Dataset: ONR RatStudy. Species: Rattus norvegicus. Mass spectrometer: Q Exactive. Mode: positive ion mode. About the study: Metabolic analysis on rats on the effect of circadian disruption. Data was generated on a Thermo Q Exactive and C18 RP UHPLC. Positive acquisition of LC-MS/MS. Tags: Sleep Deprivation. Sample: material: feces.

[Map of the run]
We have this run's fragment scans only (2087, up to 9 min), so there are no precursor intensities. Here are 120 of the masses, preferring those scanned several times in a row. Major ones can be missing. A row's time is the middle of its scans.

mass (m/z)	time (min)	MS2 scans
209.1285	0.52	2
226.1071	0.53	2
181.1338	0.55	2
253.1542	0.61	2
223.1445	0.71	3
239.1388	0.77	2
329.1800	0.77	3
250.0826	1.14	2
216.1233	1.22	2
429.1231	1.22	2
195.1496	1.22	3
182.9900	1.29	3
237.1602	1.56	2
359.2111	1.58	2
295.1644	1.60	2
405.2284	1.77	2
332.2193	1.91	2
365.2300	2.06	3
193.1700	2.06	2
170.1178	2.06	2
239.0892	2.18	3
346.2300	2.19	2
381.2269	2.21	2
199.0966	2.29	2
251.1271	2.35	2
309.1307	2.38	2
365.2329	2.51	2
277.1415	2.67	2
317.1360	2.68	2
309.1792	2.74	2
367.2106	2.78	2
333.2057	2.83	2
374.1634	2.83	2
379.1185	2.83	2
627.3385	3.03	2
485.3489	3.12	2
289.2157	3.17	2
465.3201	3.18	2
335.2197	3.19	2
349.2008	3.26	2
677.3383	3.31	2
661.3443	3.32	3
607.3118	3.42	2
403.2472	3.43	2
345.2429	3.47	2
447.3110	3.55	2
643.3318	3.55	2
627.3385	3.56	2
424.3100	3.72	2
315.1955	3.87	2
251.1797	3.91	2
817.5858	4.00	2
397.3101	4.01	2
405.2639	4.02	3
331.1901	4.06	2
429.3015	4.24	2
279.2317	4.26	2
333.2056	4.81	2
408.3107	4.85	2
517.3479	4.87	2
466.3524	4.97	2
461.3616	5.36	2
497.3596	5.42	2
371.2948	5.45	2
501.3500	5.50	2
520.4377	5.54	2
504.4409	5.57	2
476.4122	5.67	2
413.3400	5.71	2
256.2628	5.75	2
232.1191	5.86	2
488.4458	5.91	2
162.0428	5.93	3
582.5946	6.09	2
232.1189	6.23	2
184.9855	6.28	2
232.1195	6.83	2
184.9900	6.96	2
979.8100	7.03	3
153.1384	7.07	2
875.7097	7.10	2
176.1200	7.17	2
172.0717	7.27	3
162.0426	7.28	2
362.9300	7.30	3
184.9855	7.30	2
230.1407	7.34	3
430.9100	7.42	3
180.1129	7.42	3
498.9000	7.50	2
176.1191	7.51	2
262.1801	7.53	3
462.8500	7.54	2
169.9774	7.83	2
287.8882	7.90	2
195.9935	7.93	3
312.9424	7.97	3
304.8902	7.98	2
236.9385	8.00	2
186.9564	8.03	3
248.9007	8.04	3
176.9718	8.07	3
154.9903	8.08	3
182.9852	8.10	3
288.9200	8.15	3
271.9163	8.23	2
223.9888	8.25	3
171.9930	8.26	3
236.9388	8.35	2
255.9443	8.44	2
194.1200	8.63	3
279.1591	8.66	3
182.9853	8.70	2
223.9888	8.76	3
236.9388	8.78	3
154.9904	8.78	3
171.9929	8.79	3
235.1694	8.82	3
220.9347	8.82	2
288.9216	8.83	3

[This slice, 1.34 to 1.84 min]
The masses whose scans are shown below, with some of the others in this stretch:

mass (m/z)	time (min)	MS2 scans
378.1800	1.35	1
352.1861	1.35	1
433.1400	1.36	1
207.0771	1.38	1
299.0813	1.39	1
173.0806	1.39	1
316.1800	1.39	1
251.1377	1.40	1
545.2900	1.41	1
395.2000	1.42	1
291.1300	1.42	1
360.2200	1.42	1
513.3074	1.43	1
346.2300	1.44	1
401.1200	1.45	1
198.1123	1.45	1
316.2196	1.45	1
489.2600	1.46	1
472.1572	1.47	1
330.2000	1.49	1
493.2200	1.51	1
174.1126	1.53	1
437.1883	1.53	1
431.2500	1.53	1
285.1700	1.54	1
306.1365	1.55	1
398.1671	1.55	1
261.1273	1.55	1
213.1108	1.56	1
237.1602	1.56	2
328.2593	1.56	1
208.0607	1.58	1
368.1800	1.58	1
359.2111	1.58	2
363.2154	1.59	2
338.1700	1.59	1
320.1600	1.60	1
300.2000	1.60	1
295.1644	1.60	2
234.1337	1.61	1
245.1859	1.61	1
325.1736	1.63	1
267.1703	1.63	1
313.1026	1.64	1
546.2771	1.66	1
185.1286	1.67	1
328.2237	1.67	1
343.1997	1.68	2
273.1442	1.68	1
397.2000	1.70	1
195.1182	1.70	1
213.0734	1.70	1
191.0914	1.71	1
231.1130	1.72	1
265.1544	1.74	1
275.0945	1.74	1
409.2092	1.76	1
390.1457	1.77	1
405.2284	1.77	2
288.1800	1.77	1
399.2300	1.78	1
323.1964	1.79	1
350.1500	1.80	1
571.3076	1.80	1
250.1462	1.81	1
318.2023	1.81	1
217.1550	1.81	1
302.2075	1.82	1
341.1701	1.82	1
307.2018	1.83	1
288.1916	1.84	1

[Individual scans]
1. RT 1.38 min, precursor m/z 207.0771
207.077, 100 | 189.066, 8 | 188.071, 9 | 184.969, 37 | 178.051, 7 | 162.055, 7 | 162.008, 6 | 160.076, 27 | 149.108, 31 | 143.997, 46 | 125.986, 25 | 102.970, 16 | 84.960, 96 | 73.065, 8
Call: Reads as calcium adduct ion (CaC4H15N4O3+). Estimated probability 0.65.

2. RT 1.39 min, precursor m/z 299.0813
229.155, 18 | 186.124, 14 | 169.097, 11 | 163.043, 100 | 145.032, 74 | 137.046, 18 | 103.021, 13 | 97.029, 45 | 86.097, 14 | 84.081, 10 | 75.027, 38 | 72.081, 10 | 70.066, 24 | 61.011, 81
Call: Tentative: 5'-Methylthioinosine (C11H14N4O4S, [M+H]+), CSCC1OC(n2cnc3c(=O)nc[nH]c32)C(O)C1O, or a close isomer. Class: Nucleosides, nucleotides, and analogues > 5-deoxyribonucleosides.
Assigned peaks:
61.011 C2H5S+
75.027 C3H7S+
97.029 C5H5O2+
103.021 C4H7OS+
137.046 C5H5N4O+
145.032 C6H9O2S+
163.043 C6H11O3S+

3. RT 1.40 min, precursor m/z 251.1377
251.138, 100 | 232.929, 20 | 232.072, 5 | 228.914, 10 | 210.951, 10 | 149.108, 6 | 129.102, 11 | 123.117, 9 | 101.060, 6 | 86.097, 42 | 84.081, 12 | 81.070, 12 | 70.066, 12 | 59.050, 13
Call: Likely formula C11H20N2O3 ([M+Na]+, ion C11H20N2NaO3+). Estimated probability 0.89. Class: Carboxylic acids and derivatives. This ion alone may not settle the call.
Assigned peaks:
59.050 C3H7O+
70.066 C4H8N+
81.070 C6H9+
84.081 C5H10N+
86.097 C5H12N+
101.060 C5H9O2+
123.117 C9H15+
129.102 C6H13N2O+
149.108 C9H13N2+
251.138 C11H20N2NaO3+ (precursor)

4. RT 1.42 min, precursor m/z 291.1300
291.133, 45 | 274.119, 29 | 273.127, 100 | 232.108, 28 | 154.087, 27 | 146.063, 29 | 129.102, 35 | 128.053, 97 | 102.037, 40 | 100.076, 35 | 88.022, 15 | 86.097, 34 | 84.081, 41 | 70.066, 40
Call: Fragments with one fitting formula: 86.097 C5H12N+, 84.081 C5H10N+, 70.066 C4H8N+. Possible markers: 86.097 (leucine or isoleucine immonium), 84.081 (lysine or pipecolate immonium), 70.066 (proline immonium). No confident formula. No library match.

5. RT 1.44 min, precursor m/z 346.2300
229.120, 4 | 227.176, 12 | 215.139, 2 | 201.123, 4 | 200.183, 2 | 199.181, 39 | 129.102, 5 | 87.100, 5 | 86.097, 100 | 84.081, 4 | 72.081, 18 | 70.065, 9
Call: Fragments with one fitting formula: 86.097 C5H12N+, 72.081 C4H10N+, 70.065 C4H8N+. Possible markers: 86.097 (leucine or isoleucine immonium). No confident formula. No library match.

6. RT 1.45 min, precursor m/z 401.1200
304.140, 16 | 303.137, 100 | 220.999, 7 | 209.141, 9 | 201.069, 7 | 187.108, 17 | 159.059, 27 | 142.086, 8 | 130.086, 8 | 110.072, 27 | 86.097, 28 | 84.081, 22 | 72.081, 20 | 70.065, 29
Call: Fragments with one fitting formula: 86.097 C5H12N+, 84.081 C5H10N+, 72.081 C4H10N+, 70.065 C4H8N+. Possible markers: 86.097 (leucine or isoleucine immonium), 84.081 (lysine or pipecolate immonium), 70.065 (proline immonium). No confident formula. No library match.

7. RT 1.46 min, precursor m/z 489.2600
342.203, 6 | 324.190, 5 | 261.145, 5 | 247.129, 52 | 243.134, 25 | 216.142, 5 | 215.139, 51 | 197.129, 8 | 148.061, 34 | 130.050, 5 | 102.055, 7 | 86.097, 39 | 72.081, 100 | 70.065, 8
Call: Likely formula C21H36N4O9 ([M+H]+, ion C21H37N4O9+). Estimated probability 0.99. Class: Polypeptides.
Possible structures for C21H36N4O9 [M+H]+ (probability):
0.06 CC(C)CC(NC(=O)C(N)CCC(=O)O)C(=O)NC(C(=O)NC(CCC(=O)O)C(=O)O)C(C)C (in silico)
0.04 CCC(C)C(NC(=O)C(N)CCC(=O)O)C(=O)NC(C(=O)NC(CCC(=O)O)C(=O)O)C(C)C (in silico)
0.90 something else
Assigned peaks:
70.065 C4H8N+
72.081 C4H10N+
86.097 C5H12N+
102.055 C4H8NO2+
130.050 C5H8NO3+
148.061 C5H10NO4+
197.129 C10H17N2O2+
215.139 C10H19N2O3+
243.134 C11H19N2O4+
247.129 C10H19N2O5+
261.145 C11H21N2O5+
324.190 C16H26N3O4+
342.203 C16H28N3O5+

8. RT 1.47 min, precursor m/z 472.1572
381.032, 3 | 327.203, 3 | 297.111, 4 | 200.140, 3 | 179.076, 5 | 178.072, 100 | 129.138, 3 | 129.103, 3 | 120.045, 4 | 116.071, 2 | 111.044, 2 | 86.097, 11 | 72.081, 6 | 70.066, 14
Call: [M+H]+ of C20H21N7O7; best candidate, uncertain: 10-Formyldihydrofolate, Nc1nc2c(c(=O)[nH]1)N=C(CN(C=O)c1ccc(C(=O)NC(CCC(=O)O)C(=O)O)cc1)CN2. Estimated probability 0.68. Class: Carboxylic acids and derivatives.
Possible structures for C20H21N7O7 [M+H]+ (probability):
0.68 10-Formyldihydrofolate, Nc1nc2c(c(=O)[nH]1)N=C(CN(C=O)c1ccc(C(=O)NC(CCC(=O)O)C(=O)O)cc1)CN2
0.07 Nc1nc2c(c(=O)[nH]1)N=C(CNc1ccc(C(=O)NC(CCC(=O)OC=O)C(=O)O)cc1)CN2
0.05 Nc1nc2c(c(=O)[nH]1)N(C=O)C(CNc1ccc(C(=O)NC(CCC(=O)O)C(=O)O)cc1)C=N2
0.04 Nc1nc2c(c(=O)[nH]1)N=C(CNc1ccc(C(=O)N(C=O)C(CCC(=O)O)C(=O)O)cc1)CN2
0.16 something else
Assigned peaks:
70.066 C4H8N+
72.081 C4H10N+
86.097 C5H12N+
120.045 C7H6NO+

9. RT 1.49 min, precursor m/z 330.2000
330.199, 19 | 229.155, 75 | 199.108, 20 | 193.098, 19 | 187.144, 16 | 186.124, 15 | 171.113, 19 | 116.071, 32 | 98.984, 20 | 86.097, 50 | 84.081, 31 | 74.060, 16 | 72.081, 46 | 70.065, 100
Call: Tentative composition C15H28N3O5+. Estimated probability 0.77.
Assigned peaks:
70.065 C4H8N+
72.081 C4H10N+
74.060 C3H8NO+
84.081 C5H10N+
86.097 C5H12N+
116.071 C5H10NO2+
171.113 C8H15N2O2+
186.124 C8H16N3O2+
187.144 C9H19N2O2+
199.108 C9H15N2O3+
229.155 C11H21N2O3+
330.199 C15H28N3O5+ (precursor)

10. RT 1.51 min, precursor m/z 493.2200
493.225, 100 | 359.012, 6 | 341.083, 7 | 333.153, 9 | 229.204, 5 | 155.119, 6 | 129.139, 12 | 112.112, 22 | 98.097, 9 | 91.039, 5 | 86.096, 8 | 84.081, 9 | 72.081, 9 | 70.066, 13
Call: Fragments with one fitting formula: 155.119 C8H15N2O+, 129.139 C7H17N2+, 112.112 C7H14N+, 98.097 C6H12N+, 91.039 C3H7O3+, 86.096 C5H12N+, 84.081 C5H10N+, 72.081 C4H10N+, 70.066 C4H8N+. Possible markers: 86.096 (leucine or isoleucine immonium), 84.081 (lysine or pipecolate immonium), 70.066 (proline immonium). No confident formula. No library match.

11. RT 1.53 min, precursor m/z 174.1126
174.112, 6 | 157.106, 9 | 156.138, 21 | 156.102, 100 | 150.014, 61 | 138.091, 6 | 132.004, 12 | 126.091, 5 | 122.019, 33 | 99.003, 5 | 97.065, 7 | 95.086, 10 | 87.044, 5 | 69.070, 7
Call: Composition C8H16NO3+; not identified further. Much of the strong signal is not assigned to this ion.

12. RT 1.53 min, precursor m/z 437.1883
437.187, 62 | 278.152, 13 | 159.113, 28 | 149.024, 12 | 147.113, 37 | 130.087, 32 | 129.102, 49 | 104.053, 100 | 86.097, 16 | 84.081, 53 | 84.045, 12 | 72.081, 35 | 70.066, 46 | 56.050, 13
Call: Fragments with one fitting formula: 86.097 C5H12N+, 84.081 C5H10N+, 84.045 C4H6NO+, 72.081 C4H10N+, 70.066 C4H8N+, 56.050 C3H6N+. Possible markers: 86.097 (leucine or isoleucine immonium), 84.081 (lysine or pipecolate immonium), 70.066 (proline immonium). No confident formula. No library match.

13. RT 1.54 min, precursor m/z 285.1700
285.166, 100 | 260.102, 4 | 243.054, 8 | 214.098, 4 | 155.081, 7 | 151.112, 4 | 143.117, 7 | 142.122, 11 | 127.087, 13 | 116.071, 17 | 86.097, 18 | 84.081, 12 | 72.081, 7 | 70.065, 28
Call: Fragments with one fitting formula: 86.097 C5H12N+, 84.081 C5H10N+, 72.081 C4H10N+, 70.065 C4H8N+. Possible markers: 86.097 (leucine or isoleucine immonium), 84.081 (lysine or pipecolate immonium), 70.065 (proline immonium). No confident formula. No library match.

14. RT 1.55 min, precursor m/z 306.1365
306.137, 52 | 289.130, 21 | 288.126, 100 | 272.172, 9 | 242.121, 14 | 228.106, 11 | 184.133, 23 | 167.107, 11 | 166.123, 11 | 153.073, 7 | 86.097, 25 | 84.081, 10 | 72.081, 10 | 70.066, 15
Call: Losses from the precursor: H2O to 288.126, CH2O2 + H2O to 242.121. Tentative formulas, best first: C13H24NO5S+, score 0.80. If right, neutral C13H23NO5S, [M+H]+. Under C13H24NO5S+: assigned ions: 288.126 C13H22NO4S+, 242.121 C12H20NO2S+, 228.106 C11H18NO2S+, 184.133 C10H18NO2+, 167.107 C10H15O2+, 166.123 C10H16NO+, 153.073 C9H13S+, 86.097 C5H12N+, 84.081 C5H10N+, 72.081 C4H10N+, 70.066 C4H8N+. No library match.

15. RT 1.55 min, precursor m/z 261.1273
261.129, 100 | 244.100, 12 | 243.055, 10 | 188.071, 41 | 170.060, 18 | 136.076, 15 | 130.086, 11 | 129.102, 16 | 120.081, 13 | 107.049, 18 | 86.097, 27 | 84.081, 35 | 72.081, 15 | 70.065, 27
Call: Losses from the precursor: NH3 to 244.100. Fragments with one fitting formula: 86.097 C5H12N+, 84.081 C5H10N+, 72.081 C4H10N+, 70.065 C4H8N+. Possible markers: 86.097 (leucine or isoleucine immonium), 84.081 (lysine or pipecolate immonium), 70.065 (proline immonium). No confident formula. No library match.

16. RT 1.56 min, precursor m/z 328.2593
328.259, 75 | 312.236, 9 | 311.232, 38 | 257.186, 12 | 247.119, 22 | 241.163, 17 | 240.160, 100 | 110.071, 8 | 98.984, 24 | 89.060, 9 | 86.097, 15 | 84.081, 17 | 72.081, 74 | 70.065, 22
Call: Likely formula C17H33N3O3 ([M+H]+, ion C17H34N3O3+). Estimated probability 0.80.
Assigned peaks:
70.065 C4H8N+
72.081 C4H10N+
84.081 C5H10N+
86.097 C5H12N+
110.071 C5H8N3+
240.160 C13H22NO3+ (loss of C4H12N2)
257.186 C13H25N2O3+ (loss of C4H9N)
311.232 C17H31N2O3+ (loss of NH3)
328.259 C17H34N3O3+ (precursor)

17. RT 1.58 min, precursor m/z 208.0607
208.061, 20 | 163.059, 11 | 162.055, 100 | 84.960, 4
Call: Likely formula C10H9NO4 ([M+H]+, ion C10H10NO4+). Estimated probability 0.92.
Assigned peaks:
162.055 C9H8NO2+ (loss of CH2O2)
208.061 C10H10NO4+ (precursor)

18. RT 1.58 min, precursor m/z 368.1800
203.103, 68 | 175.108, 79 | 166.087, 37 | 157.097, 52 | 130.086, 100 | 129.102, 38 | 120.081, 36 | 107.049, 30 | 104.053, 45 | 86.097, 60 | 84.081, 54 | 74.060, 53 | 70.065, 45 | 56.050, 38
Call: Tentatively Thr-Thr-Phe, CC(O)C(N)C(=O)NC(C(=O)NC(Cc1ccccc1)C(=O)O)C(C)O or a related isomer (C17H25N3O6, [M+H]+). Estimated probability 0.67. Class: Polypeptides.
Assigned peaks:
56.050 C3H6N+
70.065 C4H8N+
74.060 C3H8NO+
84.081 C5H10N+
86.097 C5H12N+
107.049 C7H7O+
120.081 C8H10N+
129.102 C6H13N2O+
130.086 C6H12NO2+
157.097 C7H13N2O2+
166.087 C9H12NO2+
175.108 C7H15N2O3+
203.103 C8H15N2O4+

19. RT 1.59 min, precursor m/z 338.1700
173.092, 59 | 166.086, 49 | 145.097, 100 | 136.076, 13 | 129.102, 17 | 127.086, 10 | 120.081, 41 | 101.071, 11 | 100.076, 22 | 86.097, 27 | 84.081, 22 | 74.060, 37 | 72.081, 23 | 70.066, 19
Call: Tentatively Thr-Ala-Phe, CC(NC(=O)C(N)C(C)O)C(=O)NC(Cc1ccccc1)C(=O)O or a related isomer (C16H23N3O5, [M+H]+). Estimated probability 0.52.
Possible structures for C16H23N3O5 [M+H]+ (probability):
0.27 Thr-Ala-Phe, CC(NC(=O)C(N)C(C)O)C(=O)NC(Cc1ccccc1)C(=O)O
0.05 Ala-Thr-Phe, CC(N)C(=O)NC(C(=O)NC(Cc1ccccc1)C(=O)O)C(C)O
0.68 something else
Assigned peaks:
70.066 C4H8N+
72.081 C4H10N+
74.060 C3H8NO+
84.081 C5H10N+
86.097 C5H12N+
100.076 C5H10NO+
101.071 C4H9N2O+
120.081 C8H10N+
127.086 C6H11N2O+
129.102 C6H13N2O+
136.076 C8H10NO+
145.097 C6H13N2O2+
166.086 C9H12NO2+
173.092 C7H13N2O3+

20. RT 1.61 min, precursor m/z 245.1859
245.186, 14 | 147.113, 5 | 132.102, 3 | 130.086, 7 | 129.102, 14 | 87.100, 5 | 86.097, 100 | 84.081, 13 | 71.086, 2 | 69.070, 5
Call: [M+H]+ of C12H24N2O3. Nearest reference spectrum Leucylleucine, CC(C)CC(N)C(=O)NC(CC(C)C)C(=O)O; the fit is partial, so an isomer is as likely. Alternative with the same formula: H-Leu-Ile-OH (CCC(C)C(NC(=O)C(N)CC(C)C)C(=O)O). Compound class: Organic acids and derivatives > Carboxylic acids and derivatives.
Assigned peaks:
86.097 C5H12N+
132.102 C6H14NO2+
147.113 C6H15N2O2+ (loss of C6H10O)
245.186 C12H25N2O3+ (precursor)

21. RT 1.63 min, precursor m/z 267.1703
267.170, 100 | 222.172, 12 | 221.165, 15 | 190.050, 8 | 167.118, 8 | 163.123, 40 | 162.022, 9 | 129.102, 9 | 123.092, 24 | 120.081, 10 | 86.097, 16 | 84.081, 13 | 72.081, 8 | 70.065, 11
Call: Tentative composition C14H23N2O3+. Estimated probability 0.67.
Assigned peaks:
70.065 C4H8N+
72.081 C4H10N+
84.081 C5H10N+
86.097 C5H12N+
120.081 C8H10N+
123.092 C7H11N2+
129.102 C6H13N2O+
163.123 C10H15N2+
167.118 C9H15N2O+
221.165 C13H21N2O+ (loss of CH2O2)
222.172 C13H22N2O+•
267.170 C14H23N2O3+ (precursor)

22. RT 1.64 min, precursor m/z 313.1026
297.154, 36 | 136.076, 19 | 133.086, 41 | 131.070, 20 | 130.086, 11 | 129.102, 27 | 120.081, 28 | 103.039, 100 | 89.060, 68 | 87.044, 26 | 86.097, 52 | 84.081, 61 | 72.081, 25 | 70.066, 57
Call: Fragments with one fitting formula: 120.081 C8H10N+, 103.039 C4H7O3+, 89.060 C4H9O2+, 87.044 C4H7O2+, 86.097 C5H12N+, 84.081 C5H10N+, 72.081 C4H10N+, 70.066 C4H8N+. Possible markers: 120.081 (phenylalanine immonium), 89.060 (polyethylene glycol unit), 86.097 (leucine or isoleucine immonium). Tentative formulas, best first: C13H17N2O7+, score 0.45. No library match.

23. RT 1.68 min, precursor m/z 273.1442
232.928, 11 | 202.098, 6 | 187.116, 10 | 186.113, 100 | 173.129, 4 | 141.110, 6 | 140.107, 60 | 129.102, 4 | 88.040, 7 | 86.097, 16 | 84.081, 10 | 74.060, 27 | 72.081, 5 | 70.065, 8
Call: Likely formula C12H20N2O5 ([M+H]+, ion C12H21N2O5+). Estimated probability 0.86. Class: Carboxylic acids and derivatives. This scan alone may not settle the call.
Assigned peaks:
70.065 C4H8N+
72.081 C4H10N+
74.060 C3H8NO+
84.081 C5H10N+
86.097 C5H12N+
88.040 C3H6NO2+
129.102 C6H13N2O+
140.107 C8H14NO+
173.129 C8H17N2O2+
186.113 C9H16NO3+ (loss of C3H5NO2)

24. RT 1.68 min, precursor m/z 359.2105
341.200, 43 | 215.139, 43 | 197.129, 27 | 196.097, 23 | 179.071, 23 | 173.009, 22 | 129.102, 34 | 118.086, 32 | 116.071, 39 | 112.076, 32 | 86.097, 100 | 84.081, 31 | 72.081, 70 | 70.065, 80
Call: Losses from the precursor: H2O to 341.200. Tentative formulas, best first: C16H31N4O3S+, score 0.72. If right, neutral C16H30N4O3S, [M+H]+. Under C16H31N4O3S+: fragment formulas: 341.200 C16H29N4O2S+, 215.139 C10H19N2O3+, 197.129 C10H17N2O2+, 196.097 C10H14NO3+, 179.071 C10H11O3+, 129.102 C6H13N2O+, 118.086 C5H12NO2+, 116.071 C5H10NO2+, 112.076 C6H10NO+, 86.097 C5H12N+, 84.081 C5H10N+, 72.081 C4H10N+, 70.065 C4H8N+. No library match.

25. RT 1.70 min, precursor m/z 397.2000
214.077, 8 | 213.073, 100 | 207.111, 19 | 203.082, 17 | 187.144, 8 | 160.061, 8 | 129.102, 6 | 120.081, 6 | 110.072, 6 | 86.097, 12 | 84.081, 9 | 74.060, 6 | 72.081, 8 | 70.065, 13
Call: Fragments with one fitting formula: 120.081 C8H10N+, 86.097 C5H12N+, 84.081 C5H10N+, 74.060 C3H8NO+, 72.081 C4H10N+, 70.065 C4H8N+. No confident formula. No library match.

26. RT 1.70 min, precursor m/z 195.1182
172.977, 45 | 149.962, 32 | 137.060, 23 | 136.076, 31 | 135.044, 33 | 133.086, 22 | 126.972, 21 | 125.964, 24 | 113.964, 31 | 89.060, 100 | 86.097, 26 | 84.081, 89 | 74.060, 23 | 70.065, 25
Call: Fragments with one fitting formula: 89.060 C4H9O2+, 86.097 C5H12N+, 74.060 C3H8NO+. Possible markers: 89.060 (polyethylene glycol unit), 86.097 (leucine or isoleucine immonium). No confident formula. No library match.

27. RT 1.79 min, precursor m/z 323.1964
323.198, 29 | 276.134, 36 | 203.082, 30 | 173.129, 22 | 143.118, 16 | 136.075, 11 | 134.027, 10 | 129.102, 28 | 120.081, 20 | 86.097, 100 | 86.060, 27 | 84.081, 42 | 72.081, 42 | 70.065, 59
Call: Tentative composition C17H27N2O4+. Estimated probability 0.77.
Assigned peaks:
70.065 C4H8N+
72.081 C4H10N+
84.081 C5H10N+
86.060 C4H8NO+
86.097 C5H12N+
120.081 C8H10N+
129.102 C6H13N2O+
136.075 C8H10NO+
143.118 C7H15N2O+
173.129 C8H17N2O2+
276.134 C16H20O4+•
323.198 C17H27N2O4+ (precursor)

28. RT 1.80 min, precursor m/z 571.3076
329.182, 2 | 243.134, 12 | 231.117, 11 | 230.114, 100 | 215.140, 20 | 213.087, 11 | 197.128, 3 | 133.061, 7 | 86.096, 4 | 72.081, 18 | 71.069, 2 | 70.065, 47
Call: Fragments with one fitting formula: 72.081 C4H10N+, 70.065 C4H8N+. Possible markers: 70.065 (proline immonium). No confident formula. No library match.

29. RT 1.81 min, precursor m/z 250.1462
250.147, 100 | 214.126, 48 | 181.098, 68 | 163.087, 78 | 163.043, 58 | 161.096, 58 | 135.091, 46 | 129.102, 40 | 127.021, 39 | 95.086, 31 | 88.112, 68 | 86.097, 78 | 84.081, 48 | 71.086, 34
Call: Losses from the precursor: 2 H2O to 214.126. Fragments with one fitting formula: 88.112 C5H14N+, 86.097 C5H12N+, 84.081 C5H10N+, 71.086 C5H11+. Possible markers: 86.097 (leucine or isoleucine immonium), 84.081 (lysine or pipecolate immonium). No confident formula. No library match.

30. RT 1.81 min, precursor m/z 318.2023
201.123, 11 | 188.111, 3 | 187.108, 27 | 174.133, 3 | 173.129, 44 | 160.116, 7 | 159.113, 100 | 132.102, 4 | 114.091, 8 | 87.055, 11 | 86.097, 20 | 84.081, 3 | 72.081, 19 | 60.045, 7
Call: Likely formula C14H27N3O5 ([M+H]+, ion C14H28N3O5+). Estimated probability 1.00. Class: Carboxylic acids and derivatives.
Possible structures for C14H27N3O5 [M+H]+ (probability):
0.20 Ser-Val-Ile, CCC(C)C(NC(=O)C(NC(=O)C(N)CO)C(C)C)C(=O)O
0.15 Ser-Val-Leu, CC(C)CC(NC(=O)C(NC(=O)C(N)CO)C(C)C)C(=O)O
0.07 Ser-Leu-Val, CC(C)CC(NC(=O)C(N)CO)C(=O)NC(C(=O)O)C(C)C
0.58 something else
Assigned peaks:
60.045 C2H6NO+
72.081 C4H10N+
86.097 C5H12N+
87.055 C3H7N2O+
114.091 C6H12NO+
132.102 C6H14NO2+
159.113 C7H15N2O2+
173.129 C8H17N2O2+
187.108 C8H15N2O3+
201.123 C9H17N2O3+

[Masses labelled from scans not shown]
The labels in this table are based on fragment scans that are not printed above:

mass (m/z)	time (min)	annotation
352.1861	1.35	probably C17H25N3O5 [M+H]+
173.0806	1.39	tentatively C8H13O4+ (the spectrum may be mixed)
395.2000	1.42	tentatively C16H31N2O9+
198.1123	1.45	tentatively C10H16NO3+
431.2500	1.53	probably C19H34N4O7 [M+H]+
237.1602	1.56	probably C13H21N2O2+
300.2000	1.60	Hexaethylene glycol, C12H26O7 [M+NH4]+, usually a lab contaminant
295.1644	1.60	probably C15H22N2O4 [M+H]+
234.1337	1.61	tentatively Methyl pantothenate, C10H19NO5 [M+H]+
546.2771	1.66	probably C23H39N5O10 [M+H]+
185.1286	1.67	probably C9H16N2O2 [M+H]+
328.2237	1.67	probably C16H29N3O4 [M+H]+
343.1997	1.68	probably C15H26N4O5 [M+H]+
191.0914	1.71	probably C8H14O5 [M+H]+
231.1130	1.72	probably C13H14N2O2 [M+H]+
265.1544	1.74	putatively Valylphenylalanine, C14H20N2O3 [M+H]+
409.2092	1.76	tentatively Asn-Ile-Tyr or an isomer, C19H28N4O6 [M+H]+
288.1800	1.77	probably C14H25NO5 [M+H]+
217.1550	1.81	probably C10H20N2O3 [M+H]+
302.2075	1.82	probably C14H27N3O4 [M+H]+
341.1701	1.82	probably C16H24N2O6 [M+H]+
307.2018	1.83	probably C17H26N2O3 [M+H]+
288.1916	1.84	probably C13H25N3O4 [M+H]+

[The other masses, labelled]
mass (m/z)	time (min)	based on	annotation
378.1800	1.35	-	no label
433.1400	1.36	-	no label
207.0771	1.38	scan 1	probably a calcium adduct ion
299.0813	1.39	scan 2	tentatively 5'-Methylthioinosine or an isomer, C11H14N4O4S [M+H]+
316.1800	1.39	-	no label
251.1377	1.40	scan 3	probably C11H20N2O3 [M+Na]+
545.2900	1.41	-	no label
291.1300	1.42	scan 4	no label
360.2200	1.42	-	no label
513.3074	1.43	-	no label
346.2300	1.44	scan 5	no label
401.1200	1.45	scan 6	no label
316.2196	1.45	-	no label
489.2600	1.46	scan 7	probably C21H36N4O9 [M+H]+
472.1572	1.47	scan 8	tentatively 10-Formyldihydrofolate, C20H21N7O7 [M+H]+
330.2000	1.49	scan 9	tentatively C15H28N3O5+
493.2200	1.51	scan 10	no label
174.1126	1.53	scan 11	probably C8H16NO3+ (the spectrum may be mixed)
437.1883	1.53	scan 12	no label
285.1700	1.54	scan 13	no label
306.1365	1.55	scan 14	no label
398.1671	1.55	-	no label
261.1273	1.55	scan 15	no label
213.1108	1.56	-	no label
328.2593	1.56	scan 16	probably C17H33N3O3 [M+H]+
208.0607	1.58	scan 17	probably C10H9NO4 [M+H]+
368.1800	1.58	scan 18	tentatively Thr-Thr-Phe or an isomer, C17H25N3O6 [M+H]+
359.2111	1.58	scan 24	no label
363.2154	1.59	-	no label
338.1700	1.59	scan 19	tentatively Thr-Ala-Phe or an isomer, C16H23N3O5 [M+H]+
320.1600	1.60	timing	probably [M+H-H2O]+ of the molecule that gives 338.1700 (tentatively Thr-Ala-Phe or an isomer)
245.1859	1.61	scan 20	tentatively Leucylleucine or an isomer, C12H24N2O3 [M+H]+
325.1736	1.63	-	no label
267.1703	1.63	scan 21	tentatively C14H23N2O3+
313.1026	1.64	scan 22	no label
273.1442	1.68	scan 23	probably C12H20N2O5 [M+H]+
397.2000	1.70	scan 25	no label
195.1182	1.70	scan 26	no label
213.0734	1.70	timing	probably [M+Na]+ of the molecule that gives 191.0914 (C8H14O5)
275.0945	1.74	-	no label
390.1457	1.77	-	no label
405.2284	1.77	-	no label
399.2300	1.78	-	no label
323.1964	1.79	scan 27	tentatively C17H27N2O4+
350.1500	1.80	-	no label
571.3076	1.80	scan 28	no label
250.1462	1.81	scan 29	no label
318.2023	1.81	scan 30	probably C14H27N3O5 [M+H]+

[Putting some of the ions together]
- At 1.59 min, 2 masses probably come from one molecule, tentatively Thr-Ala-Phe or an isomer (C16H23N3O5): 338.1700 [M+H]+ and 320.1600 [M+H-H2O]+.
- At 1.71 min, 2 masses probably come from one molecule, C8H14O5: 191.0914 [M+H]+ and 213.0734 [M+Na]+.